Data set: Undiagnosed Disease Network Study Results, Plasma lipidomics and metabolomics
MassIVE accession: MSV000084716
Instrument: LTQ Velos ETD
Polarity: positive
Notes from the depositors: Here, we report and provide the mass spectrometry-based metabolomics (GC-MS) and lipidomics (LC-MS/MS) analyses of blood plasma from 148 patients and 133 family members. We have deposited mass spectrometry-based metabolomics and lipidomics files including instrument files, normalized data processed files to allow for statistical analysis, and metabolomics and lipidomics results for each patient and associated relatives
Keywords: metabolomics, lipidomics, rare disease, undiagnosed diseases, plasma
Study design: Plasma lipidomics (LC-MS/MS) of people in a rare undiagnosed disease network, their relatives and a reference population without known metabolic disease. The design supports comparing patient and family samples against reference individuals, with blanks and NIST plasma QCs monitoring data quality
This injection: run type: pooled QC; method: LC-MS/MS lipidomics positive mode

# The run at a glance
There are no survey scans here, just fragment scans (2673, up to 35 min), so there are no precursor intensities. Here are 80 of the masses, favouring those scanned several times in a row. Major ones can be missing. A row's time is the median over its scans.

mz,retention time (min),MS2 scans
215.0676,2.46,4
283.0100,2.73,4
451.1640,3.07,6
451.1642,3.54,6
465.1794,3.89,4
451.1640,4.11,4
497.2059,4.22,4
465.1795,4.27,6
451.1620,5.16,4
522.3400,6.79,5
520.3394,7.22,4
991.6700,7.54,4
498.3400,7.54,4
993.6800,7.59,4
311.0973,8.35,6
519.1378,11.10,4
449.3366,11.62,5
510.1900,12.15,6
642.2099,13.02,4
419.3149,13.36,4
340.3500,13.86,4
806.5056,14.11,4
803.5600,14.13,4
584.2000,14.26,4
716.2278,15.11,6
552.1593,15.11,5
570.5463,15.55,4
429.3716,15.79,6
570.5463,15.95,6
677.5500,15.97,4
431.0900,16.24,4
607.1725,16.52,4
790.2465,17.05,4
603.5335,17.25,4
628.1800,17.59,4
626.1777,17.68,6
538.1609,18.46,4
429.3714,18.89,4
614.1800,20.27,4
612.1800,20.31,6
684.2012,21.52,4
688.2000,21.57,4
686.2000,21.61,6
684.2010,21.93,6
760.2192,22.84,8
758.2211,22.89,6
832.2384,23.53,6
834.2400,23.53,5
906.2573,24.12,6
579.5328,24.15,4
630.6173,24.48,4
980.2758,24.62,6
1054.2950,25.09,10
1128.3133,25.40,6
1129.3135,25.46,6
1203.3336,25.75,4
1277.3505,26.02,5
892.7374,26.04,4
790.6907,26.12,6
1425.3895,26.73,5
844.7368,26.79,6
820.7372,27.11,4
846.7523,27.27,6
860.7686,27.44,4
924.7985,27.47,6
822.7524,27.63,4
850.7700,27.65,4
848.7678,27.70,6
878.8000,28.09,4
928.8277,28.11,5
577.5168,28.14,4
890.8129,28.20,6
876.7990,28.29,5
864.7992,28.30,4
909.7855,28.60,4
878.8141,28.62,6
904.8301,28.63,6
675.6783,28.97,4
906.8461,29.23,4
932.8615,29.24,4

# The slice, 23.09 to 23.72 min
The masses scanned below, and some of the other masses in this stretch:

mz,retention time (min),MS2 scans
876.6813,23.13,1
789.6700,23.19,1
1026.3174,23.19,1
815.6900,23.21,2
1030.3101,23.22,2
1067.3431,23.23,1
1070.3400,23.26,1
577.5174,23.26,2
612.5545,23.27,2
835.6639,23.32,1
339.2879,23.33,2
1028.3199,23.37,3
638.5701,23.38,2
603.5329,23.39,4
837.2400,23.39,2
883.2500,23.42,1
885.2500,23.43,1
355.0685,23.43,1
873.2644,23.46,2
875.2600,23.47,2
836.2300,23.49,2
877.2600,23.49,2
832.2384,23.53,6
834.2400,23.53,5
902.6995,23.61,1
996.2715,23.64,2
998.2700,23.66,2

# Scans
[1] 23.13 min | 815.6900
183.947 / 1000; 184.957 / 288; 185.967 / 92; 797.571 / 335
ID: Tentative composition C47H94N2O6P+. What was isolated is the M+2 isotope of that ion.

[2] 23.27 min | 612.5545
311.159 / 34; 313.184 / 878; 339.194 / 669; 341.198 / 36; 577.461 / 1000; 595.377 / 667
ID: Ion formula C37H74NO5+; adduct and structure open. A better scan would help confirm this. Much of the strong signal is not assigned to this ion.

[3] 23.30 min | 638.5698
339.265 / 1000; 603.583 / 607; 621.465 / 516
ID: Ion formula C39H76NO5+; adduct and structure open. A better scan would help confirm this. Much of the strong signal is not assigned to this ion.

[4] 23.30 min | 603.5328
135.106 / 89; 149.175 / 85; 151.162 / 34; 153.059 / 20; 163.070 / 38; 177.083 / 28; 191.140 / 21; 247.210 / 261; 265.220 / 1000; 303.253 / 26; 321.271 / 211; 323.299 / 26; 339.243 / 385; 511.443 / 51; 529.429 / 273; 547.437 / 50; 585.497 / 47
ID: Ion formula C39H71O4+; adduct and structure open. A better scan would help confirm this. Much of the strong signal is not assigned to this ion.

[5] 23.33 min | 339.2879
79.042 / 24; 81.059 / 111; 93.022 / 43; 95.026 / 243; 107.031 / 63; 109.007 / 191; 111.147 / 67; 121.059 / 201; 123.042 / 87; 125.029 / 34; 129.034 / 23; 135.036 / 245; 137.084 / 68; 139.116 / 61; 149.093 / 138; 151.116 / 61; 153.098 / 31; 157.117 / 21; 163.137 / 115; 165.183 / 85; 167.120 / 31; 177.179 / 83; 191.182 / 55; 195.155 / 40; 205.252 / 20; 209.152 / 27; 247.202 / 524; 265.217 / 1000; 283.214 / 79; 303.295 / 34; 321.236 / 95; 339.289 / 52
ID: Ion formula C21H39O3+; adduct and structure open. A better scan would help confirm this. Much of the strong signal is not assigned to this ion.

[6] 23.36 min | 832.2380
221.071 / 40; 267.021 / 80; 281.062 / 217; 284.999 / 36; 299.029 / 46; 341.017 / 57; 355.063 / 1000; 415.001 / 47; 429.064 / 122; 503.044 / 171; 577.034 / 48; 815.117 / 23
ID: Reads as siloxane background ion. A better scan would help confirm this. Confidence 0.93.

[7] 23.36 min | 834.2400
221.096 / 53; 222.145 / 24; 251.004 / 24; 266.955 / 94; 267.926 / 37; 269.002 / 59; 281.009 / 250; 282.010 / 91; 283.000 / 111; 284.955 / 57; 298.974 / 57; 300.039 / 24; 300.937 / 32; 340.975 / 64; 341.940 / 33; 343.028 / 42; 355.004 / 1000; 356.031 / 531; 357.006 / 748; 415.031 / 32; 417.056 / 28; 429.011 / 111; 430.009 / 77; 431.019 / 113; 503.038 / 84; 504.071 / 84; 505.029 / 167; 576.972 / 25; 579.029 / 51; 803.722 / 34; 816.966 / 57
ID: Reads as siloxane background ion. A better scan would help confirm this. Confidence 0.93.

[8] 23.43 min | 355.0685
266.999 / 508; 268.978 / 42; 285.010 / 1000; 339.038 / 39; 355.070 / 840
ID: Reads as siloxane background ion. Confidence 0.95.

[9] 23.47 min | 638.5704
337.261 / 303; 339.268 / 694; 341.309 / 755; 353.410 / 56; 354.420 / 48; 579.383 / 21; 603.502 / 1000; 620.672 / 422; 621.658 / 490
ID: Tentative composition C39H76NO5+. Much of the strong signal is not assigned to this ion.

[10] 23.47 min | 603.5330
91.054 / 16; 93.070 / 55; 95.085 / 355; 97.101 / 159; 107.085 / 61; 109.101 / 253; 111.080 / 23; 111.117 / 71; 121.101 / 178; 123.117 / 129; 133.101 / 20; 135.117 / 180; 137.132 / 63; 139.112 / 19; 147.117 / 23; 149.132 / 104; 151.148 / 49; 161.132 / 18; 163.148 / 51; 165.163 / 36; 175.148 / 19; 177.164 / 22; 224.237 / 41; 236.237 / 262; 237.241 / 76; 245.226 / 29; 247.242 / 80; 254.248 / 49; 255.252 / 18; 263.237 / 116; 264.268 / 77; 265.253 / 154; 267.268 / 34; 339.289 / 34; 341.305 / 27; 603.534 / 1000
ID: C39H71O4+; most likely C39H72O5 as [M+H-H2O]+. No structure assigned. Confidence 0.87. Class: Glycerolipids.
Fragment ions:
91.054 = C7H7+
93.070 = C7H9+
95.085 = C7H11+
97.101 = C7H13+
107.085 = C8H11+
109.101 = C8H13+
111.080 = C7H11O+
111.117 = C8H15+
121.101 = C9H13+
123.117 = C9H15+
133.101 = C10H13+
135.117 = C10H15+
137.132 = C10H17+
139.112 = C9H15O+
147.117 = C11H15+
149.132 = C11H17+
151.148 = C11H19+
161.132 = C12H17+
163.148 = C12H19+
165.163 = C12H21+
175.148 = C13H19+
177.164 = C13H21+
245.226 = C18H29+
247.242 = C18H31+
263.237 = C18H31O+
265.253 = C18H33O+
267.268 = C18H35O+
339.289 = C21H39O3+
341.305 = C21H41O3+
603.534 = precursor

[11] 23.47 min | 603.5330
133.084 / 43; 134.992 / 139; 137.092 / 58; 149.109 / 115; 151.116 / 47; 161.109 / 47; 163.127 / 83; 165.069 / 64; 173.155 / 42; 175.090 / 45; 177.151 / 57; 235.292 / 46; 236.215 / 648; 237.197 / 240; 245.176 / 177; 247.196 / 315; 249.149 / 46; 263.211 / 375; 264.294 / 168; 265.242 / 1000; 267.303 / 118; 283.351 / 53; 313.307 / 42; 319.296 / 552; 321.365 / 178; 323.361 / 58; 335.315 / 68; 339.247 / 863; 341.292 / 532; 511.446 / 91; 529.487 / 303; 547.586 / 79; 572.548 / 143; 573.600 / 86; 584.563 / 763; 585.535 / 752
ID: Tentative composition C39H71O4+. Much of the strong signal is not assigned to this ion.

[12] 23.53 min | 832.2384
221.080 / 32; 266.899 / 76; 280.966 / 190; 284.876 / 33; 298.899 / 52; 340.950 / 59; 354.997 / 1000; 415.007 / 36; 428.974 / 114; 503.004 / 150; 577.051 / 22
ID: Reads as siloxane background ion. A better scan would help confirm this. Confidence 0.93.

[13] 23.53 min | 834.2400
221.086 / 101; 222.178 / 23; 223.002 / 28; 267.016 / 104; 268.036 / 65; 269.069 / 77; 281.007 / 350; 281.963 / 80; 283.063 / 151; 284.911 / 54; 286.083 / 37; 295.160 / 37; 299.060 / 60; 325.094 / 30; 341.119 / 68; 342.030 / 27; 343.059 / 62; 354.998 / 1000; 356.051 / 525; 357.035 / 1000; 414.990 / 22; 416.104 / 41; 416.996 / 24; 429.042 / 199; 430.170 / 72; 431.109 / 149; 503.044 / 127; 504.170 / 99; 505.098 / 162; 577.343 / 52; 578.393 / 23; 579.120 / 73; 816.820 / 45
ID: Reads as siloxane background ion. A better scan would help confirm this. Confidence 0.93.

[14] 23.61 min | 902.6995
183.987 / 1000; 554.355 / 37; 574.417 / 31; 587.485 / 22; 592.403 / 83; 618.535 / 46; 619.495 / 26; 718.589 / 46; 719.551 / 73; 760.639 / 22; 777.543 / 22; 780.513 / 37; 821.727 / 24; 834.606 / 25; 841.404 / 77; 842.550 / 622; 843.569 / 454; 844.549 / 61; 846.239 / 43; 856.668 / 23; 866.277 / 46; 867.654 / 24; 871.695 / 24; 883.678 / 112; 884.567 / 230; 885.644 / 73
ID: Tentative composition C54H97NO7P+. A better scan would help confirm this.

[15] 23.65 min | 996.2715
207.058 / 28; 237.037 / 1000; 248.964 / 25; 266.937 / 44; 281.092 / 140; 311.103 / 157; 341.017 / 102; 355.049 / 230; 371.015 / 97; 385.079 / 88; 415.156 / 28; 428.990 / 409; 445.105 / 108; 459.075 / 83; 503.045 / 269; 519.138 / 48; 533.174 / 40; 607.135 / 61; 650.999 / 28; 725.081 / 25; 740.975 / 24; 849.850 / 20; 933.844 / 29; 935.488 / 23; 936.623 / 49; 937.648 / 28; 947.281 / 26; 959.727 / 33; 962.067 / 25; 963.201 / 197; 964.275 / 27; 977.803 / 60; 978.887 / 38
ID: Reads as siloxane background ion. A better scan would help confirm this. Confidence 0.93.

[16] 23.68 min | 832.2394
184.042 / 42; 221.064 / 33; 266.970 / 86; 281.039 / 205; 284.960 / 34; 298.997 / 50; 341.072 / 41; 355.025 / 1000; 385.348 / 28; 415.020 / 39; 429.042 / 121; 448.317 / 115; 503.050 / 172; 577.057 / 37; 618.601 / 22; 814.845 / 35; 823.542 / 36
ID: Reads as siloxane background ion. A better scan would help confirm this. Confidence 0.93.

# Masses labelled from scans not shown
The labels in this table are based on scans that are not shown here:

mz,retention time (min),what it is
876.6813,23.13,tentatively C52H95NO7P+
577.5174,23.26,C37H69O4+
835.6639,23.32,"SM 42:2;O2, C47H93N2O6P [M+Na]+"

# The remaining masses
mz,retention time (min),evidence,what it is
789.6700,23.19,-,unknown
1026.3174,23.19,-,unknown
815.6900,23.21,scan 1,perhaps an isotope peak of C47H94N2O6P+
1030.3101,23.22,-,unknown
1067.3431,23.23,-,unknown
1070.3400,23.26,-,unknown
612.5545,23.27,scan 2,probably C37H74NO5+ (the spectrum may be mixed)
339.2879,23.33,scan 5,probably C21H39O3+ (the spectrum may be mixed)
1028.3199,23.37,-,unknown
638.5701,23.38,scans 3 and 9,probably C39H76NO5+ (the spectrum may be mixed)
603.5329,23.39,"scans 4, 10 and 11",probably C39H72O5 [M+H-H2O]+
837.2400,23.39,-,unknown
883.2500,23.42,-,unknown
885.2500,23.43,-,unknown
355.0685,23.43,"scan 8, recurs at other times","probably a siloxane background ion (perhaps background, or a peak's tail)"
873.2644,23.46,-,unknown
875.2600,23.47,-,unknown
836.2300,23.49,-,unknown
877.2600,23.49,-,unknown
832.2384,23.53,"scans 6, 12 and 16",probably a siloxane background ion
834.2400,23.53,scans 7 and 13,probably a siloxane background ion
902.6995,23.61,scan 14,tentatively C54H97NO7P+
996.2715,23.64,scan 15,probably a siloxane background ion
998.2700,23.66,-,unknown